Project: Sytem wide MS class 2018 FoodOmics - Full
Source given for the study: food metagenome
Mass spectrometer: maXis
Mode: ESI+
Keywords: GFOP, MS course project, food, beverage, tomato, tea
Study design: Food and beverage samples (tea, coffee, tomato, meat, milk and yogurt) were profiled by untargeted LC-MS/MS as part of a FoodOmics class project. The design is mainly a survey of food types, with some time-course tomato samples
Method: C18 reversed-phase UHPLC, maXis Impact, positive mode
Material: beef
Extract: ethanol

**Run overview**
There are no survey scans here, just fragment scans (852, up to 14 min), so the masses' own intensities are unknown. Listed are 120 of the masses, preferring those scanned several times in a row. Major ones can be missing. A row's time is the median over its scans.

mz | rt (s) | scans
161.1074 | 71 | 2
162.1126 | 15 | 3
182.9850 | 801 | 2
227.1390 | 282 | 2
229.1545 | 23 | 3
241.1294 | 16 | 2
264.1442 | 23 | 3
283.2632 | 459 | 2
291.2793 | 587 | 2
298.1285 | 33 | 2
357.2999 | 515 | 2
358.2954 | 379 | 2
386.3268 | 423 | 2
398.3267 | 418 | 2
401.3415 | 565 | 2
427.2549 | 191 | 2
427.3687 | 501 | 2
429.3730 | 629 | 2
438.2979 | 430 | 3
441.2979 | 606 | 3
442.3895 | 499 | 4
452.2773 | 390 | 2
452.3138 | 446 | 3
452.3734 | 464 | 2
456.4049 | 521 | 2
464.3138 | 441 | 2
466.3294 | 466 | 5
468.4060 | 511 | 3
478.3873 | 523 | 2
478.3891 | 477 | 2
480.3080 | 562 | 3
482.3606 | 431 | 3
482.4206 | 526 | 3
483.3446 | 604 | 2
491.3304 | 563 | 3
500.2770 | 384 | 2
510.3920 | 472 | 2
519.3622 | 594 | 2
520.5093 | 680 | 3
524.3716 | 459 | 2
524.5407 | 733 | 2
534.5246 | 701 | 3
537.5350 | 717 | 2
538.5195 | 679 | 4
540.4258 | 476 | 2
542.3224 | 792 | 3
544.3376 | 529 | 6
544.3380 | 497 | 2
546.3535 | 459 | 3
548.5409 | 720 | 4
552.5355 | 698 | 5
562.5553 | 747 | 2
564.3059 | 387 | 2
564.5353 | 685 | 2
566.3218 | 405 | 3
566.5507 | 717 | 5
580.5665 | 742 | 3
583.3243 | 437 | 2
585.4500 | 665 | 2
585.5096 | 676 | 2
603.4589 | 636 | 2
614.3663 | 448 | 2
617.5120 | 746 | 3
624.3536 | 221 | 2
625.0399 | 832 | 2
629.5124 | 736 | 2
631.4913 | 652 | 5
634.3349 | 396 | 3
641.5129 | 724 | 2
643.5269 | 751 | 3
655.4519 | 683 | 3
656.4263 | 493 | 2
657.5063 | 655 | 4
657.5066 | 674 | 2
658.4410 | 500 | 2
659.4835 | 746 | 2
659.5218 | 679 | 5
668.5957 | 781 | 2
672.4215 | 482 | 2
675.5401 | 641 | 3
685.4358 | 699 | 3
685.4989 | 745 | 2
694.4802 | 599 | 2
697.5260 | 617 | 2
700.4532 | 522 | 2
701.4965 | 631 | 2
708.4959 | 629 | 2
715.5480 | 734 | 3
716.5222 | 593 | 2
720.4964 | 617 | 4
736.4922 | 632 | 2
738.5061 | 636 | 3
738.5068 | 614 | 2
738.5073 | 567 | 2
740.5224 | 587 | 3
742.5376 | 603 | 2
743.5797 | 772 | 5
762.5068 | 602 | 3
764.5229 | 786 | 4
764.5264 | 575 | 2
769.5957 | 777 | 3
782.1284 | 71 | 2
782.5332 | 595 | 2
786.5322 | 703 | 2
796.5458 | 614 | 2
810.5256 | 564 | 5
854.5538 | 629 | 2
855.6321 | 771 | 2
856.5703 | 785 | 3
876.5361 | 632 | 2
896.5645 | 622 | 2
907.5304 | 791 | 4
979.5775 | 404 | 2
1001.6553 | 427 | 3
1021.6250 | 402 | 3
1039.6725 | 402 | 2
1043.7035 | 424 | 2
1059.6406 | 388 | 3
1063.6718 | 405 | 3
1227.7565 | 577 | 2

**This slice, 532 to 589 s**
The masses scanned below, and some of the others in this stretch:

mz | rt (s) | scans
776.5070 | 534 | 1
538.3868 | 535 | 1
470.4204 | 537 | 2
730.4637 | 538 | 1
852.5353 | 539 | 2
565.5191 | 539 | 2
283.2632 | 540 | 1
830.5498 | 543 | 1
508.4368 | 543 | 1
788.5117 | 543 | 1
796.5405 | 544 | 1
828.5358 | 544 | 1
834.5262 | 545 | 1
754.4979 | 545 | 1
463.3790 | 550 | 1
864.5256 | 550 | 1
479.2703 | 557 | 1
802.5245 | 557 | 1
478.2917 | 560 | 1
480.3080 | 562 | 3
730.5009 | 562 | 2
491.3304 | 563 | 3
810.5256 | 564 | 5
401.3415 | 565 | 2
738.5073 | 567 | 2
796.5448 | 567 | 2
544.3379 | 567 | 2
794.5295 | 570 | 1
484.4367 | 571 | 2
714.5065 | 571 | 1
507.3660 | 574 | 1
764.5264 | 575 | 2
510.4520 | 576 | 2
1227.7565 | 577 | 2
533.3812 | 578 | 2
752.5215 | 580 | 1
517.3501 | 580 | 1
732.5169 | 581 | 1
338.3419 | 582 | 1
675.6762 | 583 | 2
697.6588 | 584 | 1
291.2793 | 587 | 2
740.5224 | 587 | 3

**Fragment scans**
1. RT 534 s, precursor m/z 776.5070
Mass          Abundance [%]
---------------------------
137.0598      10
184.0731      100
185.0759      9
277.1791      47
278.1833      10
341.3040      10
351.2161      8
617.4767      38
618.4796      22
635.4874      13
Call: Tentative composition C40H75NO11P+. Estimated probability 0.79. Likely class: Glycerophospholipids.
Peak formulas, by exact mass:
- m/z 618.4796 C38H67O4P+•
- m/z 137.0598 C8H9O2+

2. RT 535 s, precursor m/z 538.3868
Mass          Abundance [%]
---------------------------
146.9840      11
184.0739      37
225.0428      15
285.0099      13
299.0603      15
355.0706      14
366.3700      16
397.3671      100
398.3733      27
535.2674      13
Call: Composition C27H57NO7P+; not identified further.

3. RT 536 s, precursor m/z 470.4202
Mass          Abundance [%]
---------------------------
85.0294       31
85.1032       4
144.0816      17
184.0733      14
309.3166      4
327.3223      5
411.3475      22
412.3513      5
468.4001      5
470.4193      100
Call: Losses from the precursor: C3H9N to 411.3475. By mass alone: 144.0816 C10H10N+.

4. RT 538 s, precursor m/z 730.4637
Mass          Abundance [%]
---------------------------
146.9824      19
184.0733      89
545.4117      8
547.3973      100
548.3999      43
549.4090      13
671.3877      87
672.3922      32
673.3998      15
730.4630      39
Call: Tentatively the lipid PC 28:1;O2 (C36H70NO10P, [M+Na]+). Estimated probability 0.96.
Peak formulas, by exact mass:
- m/z 730.4630 C36H70NNaO10P+ precursor
- m/z 549.4090 C33H58O4P+
- m/z 547.3973 C31H56NaO6+
- m/z 545.4117 C32H59NaO3P+
- m/z 146.9824 C2H5NaO4P+

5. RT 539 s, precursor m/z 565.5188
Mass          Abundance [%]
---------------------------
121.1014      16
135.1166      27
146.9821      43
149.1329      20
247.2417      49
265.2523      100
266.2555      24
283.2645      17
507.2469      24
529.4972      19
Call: Composition C36H69O4+; not identified further.

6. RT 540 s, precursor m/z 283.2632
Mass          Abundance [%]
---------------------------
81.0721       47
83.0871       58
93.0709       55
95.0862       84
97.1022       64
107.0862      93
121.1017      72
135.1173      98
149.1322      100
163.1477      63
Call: Ion C18H35O2+, likely [M+H]+ of C18H34O2; structure open. Estimated probability 0.84.
Peak formulas, by exact mass:
- m/z 149.1322 C11H17+
- m/z 135.1173 C10H15+
- m/z 121.1017 C9H13+
- m/z 107.0862 C8H11+
- m/z 97.1022 C7H13+
- m/z 95.0862 C7H11+
- m/z 93.0709 C7H9+

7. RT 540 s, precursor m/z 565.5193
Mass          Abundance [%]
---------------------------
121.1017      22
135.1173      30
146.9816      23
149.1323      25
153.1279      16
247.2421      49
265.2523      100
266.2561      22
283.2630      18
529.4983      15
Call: Comes out with scan 6, and together they fit one molecule, C18H34O2, as [M+H]+ there and [2M+H]+ here. That would make the ion C36H69O4+.
Peak formulas, by exact mass:
- m/z 529.4983 C36H65O2+ loss of 2 H2O
- m/z 247.2421 C18H31+
- m/z 153.1279 C10H17O+
- m/z 149.1323 C11H17+
- m/z 135.1173 C10H15+
- m/z 121.1017 C9H13+

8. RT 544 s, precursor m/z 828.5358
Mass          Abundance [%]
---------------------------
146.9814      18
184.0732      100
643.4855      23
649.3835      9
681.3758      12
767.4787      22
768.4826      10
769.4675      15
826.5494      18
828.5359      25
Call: Tentative composition C44H79NO11P+. This scan alone may not settle the call. Estimated probability 0.68.
Peak formulas, by exact mass:
- m/z 828.5359 C44H79NO11P+ precursor
- m/z 769.4675 C41H70O11P+ loss of C3H9N
- m/z 643.4855 C40H68O4P+
Possible structures for C44H78NO11P [M+H]+ (probability):
- CCCCCC=CCC1C(=CC2OC2CCCC(=O)OC(COC(=O)CCCCCCCCCCCCCCC)COP(=O)([O-])OCC[N+](C)(C)C)C(=O)CC1O, p=0.27
- CCCCCCC=CCCCCCCCC(=O)OCC(COP(=O)([O-])OCC[N+](C)(C)C)OC(=O)CCCC=CCC1C(O)CC(=O)C1C=CC(O)CCCCC, p=0.03
- something else, p=0.70

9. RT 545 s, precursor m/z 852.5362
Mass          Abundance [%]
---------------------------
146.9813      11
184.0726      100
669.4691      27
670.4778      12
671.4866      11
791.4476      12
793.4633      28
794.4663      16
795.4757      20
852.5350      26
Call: Losses from the precursor: C3H9N to 793.4633.

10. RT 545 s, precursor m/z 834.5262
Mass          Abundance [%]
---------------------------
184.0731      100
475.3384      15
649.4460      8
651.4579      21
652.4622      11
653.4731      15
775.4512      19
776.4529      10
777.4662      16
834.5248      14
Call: Tentative composition C44H78NNaO10P+. Estimated probability 0.58. Likely class: Glycerophospholipids.
Peak formulas, by exact mass:
- m/z 653.4731 C41H66O4P+

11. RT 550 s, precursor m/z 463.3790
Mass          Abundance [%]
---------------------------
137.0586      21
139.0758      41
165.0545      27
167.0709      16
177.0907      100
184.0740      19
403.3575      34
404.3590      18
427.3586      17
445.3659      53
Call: Tentative composition C29H51O4+. This spectrum alone may not be enough to confirm it. Estimated probability 0.52.
Peak formulas, by exact mass:
- m/z 427.3586 C29H47O2+ loss of 2 H2O
- m/z 403.3575 C27H47O2+ loss of C2H4O2
- m/z 177.0907 C11H13O2+
- m/z 167.0709 C9H11O3+
- m/z 165.0545 C9H9O3+
- m/z 139.0758 C8H11O2+

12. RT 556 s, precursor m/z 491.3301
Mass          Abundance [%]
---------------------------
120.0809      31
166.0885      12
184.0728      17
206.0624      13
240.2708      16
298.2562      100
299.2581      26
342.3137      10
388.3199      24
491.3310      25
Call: Ion C28H47N2O3S+, likely [M+H]+ of C28H46N2O3S; structure open.

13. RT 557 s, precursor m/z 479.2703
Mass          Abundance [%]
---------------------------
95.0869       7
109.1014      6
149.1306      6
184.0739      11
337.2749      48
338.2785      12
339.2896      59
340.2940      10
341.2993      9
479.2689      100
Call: By mass alone: 109.1014 C8H13+.

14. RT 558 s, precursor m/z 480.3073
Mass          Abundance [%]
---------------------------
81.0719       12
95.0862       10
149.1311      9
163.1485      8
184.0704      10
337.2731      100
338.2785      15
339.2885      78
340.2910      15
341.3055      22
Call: Composition C23H47NO7P+; not identified further. This scan alone may not settle the call.

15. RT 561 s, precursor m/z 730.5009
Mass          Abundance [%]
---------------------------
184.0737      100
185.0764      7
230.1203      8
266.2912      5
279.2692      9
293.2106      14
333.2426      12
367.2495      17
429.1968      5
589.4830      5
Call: Tentative composition C39H73NO9P+. Estimated probability 0.86. Likely class: Glycerophospholipids.
Peak formulas, by exact mass:
- m/z 589.4830 C37H65O5+
- m/z 367.2495 C21H35O5+
- m/z 333.2426 C21H33O3+
- m/z 279.2692 C19H35O+

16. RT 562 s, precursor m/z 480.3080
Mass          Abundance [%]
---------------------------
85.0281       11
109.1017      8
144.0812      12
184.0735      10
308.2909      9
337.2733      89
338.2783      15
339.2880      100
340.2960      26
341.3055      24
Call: Composition C23H47NO7P+; not identified further.

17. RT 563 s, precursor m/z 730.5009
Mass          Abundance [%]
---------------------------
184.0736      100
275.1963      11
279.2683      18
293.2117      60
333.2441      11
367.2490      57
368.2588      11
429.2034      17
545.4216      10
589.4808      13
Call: Tentative composition C39H73NO9P+. Estimated probability 0.86. Likely class: Glycerophospholipids.
Peak formulas, by exact mass:
- m/z 545.4216 C34H57O5+
- m/z 368.2588 C24H34NO2+
- m/z 367.2490 C21H35O5+
- m/z 333.2441 C21H33O3+
- m/z 293.2117 C18H29O3+
- m/z 279.2683 C19H35O+

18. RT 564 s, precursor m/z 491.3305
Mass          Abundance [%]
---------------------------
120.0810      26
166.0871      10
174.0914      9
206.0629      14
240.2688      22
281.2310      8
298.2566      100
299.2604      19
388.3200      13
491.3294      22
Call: Ion C28H47N2O3S+, likely [M+H]+ of C28H46N2O3S; structure open. Estimated probability 0.99.
Peak formulas, by exact mass:
- m/z 491.3294 C28H47N2O3S+ precursor
- m/z 298.2566 C18H36NS+
- m/z 281.2310 C18H33S+
- m/z 240.2688 C16H34N+
- m/z 174.0914 C11H12NO+
- m/z 166.0871 C9H12NO2+
- m/z 120.0810 C8H10N+
Possible structures for C28H46N2O3S [M+H]+ (probability):
- CCCCCCCCCCCCCCCC1NC(C(=O)NC(Cc2ccccc2)C(=O)O)CS1 (in silico), p=0.19
- something else, p=0.81

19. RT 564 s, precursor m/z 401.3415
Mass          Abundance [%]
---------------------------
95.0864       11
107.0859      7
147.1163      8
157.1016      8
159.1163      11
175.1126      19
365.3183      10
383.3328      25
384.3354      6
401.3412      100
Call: Ion C27H45O2+, likely [M+H]+ of C27H44O2; structure open. Estimated probability 0.94.
Peak formulas, by exact mass:
- m/z 401.3412 C27H45O2+ precursor
- m/z 383.3328 C27H43O+ loss of H2O
- m/z 175.1126 C12H15O+
- m/z 157.1016 C12H13+
- m/z 147.1163 C11H15+
- m/z 107.0859 C8H11+
- m/z 95.0864 C7H11+

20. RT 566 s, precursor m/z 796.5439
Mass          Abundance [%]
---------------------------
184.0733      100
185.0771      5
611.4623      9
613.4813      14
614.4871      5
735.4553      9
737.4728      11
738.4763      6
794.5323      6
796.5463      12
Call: Tentative composition C42H80NNaO9P+. Estimated probability 0.64.
Peak formulas, by exact mass:
- m/z 796.5463 C42H80NNaO9P+ precursor
- m/z 611.4623 C39H64O3P+

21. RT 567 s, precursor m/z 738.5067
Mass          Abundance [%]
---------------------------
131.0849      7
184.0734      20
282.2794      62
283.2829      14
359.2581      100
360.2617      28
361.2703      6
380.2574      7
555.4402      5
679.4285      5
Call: Ion C41H73NO8P+, likely [M+H]+ of C41H72NO8P; structure open. Estimated probability 0.95. Likely class: Glycerophospholipids.
Peak formulas, by exact mass:
- m/z 555.4402 C29H64O7P+
- m/z 380.2574 C18H39NO5P+
- m/z 359.2581 C23H35O3+
- m/z 282.2794 C18H36NO+
Possible structures for C41H72NO8P [M+H]+ (probability):
- CCC=CCC=CCC=CCC=CCC=CCCCC(=O)OCC(O)COP(=O)(O)OCCNC(=O)CCCCCCCCCCCCCCC, p=0.44
- CCC=CCC=CCC=CCC=CCC=CCCCC(=O)OC(CO)COP(=O)(O)OCCNC(=O)CCCCCCCCCCCCCCC (in silico), p=0.05
- something else, p=0.51

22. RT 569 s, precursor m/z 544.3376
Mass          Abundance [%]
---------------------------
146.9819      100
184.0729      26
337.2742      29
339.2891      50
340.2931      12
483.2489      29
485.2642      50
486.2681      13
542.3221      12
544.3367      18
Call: Ion C26H52NNaO7P+, likely [M+Na]+ of C26H52NO7P; structure open. Estimated probability 0.93.
Peak formulas, by exact mass:
- m/z 544.3367 C26H52NNaO7P+ precursor
- m/z 485.2642 C23H43NaO7P+ loss of C3H9N
- m/z 339.2891 C19H40NaO3+
- m/z 337.2742 C21H37O3+
- m/z 146.9819 C2H5NaO4P+

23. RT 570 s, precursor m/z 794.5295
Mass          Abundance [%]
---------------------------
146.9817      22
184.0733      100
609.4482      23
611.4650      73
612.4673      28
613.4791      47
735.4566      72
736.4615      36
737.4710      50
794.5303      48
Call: Tentative composition C42H78NNaO9P+. This scan alone may not settle the call.

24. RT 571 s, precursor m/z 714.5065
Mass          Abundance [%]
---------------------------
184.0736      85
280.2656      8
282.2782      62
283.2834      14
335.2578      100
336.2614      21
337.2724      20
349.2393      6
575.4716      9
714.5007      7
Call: Composition C39H73NO8P+; not identified further.

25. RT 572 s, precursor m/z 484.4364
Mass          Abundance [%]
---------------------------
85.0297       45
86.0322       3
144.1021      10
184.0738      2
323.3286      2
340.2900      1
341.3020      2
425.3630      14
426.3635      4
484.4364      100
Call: Lipid: CAR 22:0 (C29H57NO4, [M+H]+).
Peak formulas, by exact mass:
- m/z 484.4364 C29H58NO4+ precursor
- m/z 425.3630 C26H49O4+ loss of C3H9N
- m/z 144.1021 C7H14NO2+
- m/z 85.0297 C4H5O2+

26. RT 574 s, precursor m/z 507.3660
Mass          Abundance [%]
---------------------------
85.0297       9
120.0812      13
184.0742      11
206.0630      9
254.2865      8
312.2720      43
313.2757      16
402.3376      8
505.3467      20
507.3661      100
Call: By mass alone: 120.0812 C8H10N+. Commonly read as 120.0812 (phenylalanine immonium), though other structures fit.

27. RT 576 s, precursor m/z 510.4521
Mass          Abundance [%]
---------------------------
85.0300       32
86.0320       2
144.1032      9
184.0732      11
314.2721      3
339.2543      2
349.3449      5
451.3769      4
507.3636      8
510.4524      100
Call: Fragments are those of a acylcarnitine. Mass fits CAR 24:1, C31H59NO4, as [M+H]+.
Peak formulas, by exact mass:
- m/z 510.4524 C31H60NO4+ precursor
- m/z 339.2543 C20H35O4+
- m/z 144.1032 C7H14NO2+

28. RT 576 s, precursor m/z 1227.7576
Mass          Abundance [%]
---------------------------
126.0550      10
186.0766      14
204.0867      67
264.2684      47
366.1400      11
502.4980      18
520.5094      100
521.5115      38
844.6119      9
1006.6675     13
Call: Composition C60H111N2O23+; not identified further.

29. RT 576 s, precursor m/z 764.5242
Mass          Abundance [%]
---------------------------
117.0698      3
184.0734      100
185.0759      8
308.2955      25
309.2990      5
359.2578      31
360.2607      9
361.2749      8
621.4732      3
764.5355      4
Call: Formula only (level 4): ion C43H75NO8P+; adduct uncertain.
Peak formulas, by exact mass:
- m/z 361.2749 C23H37O3+
- m/z 308.2955 C20H38NO+

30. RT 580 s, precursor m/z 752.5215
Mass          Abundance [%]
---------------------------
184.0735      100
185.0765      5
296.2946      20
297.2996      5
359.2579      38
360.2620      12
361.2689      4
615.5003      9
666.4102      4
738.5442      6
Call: Lipid: PC 34:5 (C42H74NO8P, [M+H]+).
Peak formulas, by exact mass:
- m/z 615.5003 C39H67O5+

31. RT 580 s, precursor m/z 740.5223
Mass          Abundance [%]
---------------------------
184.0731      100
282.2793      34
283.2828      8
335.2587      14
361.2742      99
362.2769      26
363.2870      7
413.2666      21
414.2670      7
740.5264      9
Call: Composition C41H75NO8P+; not identified further. Estimated probability 0.97. Likely class: Glycerophospholipids.
Peak formulas, by exact mass:
- m/z 413.2666 C19H42O7P+
- m/z 361.2742 C23H37O3+
- m/z 335.2587 C21H35O3+
- m/z 282.2793 C18H36NO+

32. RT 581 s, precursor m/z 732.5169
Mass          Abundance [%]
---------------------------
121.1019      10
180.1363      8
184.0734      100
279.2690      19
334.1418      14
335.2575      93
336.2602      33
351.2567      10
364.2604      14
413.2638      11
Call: Ion C39H75NO9P+, likely [M+H]+ of C39H74NO9P; structure open.

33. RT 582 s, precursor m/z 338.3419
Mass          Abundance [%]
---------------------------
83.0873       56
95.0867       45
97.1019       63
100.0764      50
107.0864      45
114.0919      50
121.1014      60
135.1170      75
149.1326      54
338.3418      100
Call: Ion C22H44NO+, likely [M+H]+ of C22H43NO; structure open. Estimated probability 0.97. Likely class: Fatty Acyls.
Peak formulas, by exact mass:
- m/z 338.3418 C22H44NO+ precursor
- m/z 149.1326 C11H17+
- m/z 135.1170 C10H15+
- m/z 121.1014 C9H13+
- m/z 114.0919 C6H12NO+
- m/z 107.0864 C8H11+
- m/z 100.0764 C5H10NO+
- m/z 97.1019 C7H13+
- m/z 95.0867 C7H11+

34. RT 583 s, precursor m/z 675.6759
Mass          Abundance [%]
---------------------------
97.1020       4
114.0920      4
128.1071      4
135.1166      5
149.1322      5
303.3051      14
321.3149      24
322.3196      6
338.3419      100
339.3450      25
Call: Elutes with scan 33, and together they fit one molecule, C22H43NO, as [M+H]+ there and [2M+H]+ here. The ion is then C44H87N2O2+.
Peak formulas, by exact mass:
- m/z 338.3419 C22H44NO+
- m/z 303.3051 C22H39+
- m/z 149.1322 C11H17+
- m/z 135.1166 C10H15+
- m/z 114.0920 C6H12NO+
- m/z 97.1020 C7H13+

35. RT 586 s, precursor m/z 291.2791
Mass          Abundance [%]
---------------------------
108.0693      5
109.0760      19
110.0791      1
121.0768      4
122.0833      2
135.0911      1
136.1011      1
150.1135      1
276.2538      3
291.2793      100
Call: Composition C19H35N2+; not identified further. This scan alone may not settle the call. Estimated probability 0.96.
Peak formulas, by exact mass:
- m/z 291.2793 C19H35N2+ precursor
- m/z 122.0833 C7H10N2+•
- m/z 121.0768 C7H9N2+
- m/z 109.0760 C6H9N2+
- m/z 108.0693 C6H8N2+•

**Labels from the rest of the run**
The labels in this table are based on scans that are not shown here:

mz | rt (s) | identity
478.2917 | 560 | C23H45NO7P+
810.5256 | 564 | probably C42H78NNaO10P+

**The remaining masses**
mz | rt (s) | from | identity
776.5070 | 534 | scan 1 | tentatively C40H75NO11P+
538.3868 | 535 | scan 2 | probably C27H57NO7P+
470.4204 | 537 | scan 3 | unassigned
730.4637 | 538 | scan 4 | tentatively PC 28:1;O2, C36H70NO10P [M+Na]+
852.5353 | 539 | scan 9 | unassigned
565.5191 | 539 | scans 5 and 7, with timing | probably [2M+H]+ of the molecule that gives 283.2632 (C18H34O2)
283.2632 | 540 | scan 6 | probably C18H34O2 [M+H]+
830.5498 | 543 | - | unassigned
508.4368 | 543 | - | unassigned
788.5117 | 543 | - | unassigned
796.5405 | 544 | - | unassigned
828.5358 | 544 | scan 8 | tentatively C44H79NO11P+
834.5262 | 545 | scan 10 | tentatively C44H78NNaO10P+
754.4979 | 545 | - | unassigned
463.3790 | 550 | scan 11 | tentatively C29H51O4+
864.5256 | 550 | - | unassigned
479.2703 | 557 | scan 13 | unassigned
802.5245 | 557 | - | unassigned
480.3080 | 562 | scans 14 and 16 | probably C23H47NO7P+
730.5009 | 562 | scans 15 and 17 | tentatively C39H73NO9P+
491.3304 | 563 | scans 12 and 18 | probably C28H46N2O3S [M+H]+
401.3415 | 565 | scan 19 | probably C27H44O2 [M+H]+
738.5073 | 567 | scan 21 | probably C41H72NO8P [M+H]+
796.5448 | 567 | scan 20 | tentatively C42H80NNaO9P+
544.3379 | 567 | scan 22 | probably C26H52NO7P [M+Na]+
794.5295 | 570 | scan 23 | tentatively C42H78NNaO9P+
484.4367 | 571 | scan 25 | CAR 22:0, C29H57NO4 [M+H]+
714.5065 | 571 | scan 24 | probably C39H73NO8P+
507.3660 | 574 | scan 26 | unassigned
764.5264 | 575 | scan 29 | C43H75NO8P+
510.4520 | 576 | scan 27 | CAR 24:1, C31H59NO4 [M+H]+
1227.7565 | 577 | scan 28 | probably C60H111N2O23+
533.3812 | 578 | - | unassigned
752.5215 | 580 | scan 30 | PC 34:5, C42H74NO8P [M+H]+
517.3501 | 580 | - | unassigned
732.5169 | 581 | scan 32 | probably C39H74NO9P [M+H]+
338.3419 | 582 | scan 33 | probably C22H43NO [M+H]+
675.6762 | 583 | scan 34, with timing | probably [2M+H]+ of the molecule that gives 338.3419 (C22H43NO)
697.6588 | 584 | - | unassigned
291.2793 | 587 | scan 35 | probably C19H35N2+
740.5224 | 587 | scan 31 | C41H75NO8P+

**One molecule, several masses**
- At 540 s, 2 masses probably come from one molecule, C18H34O2: 283.2632 [M+H]+ and 565.5191 [2M+H]+.
- At 582 s, 2 masses probably come from one molecule, C22H43NO: 338.3419 [M+H]+ and 675.6762 [2M+H]+.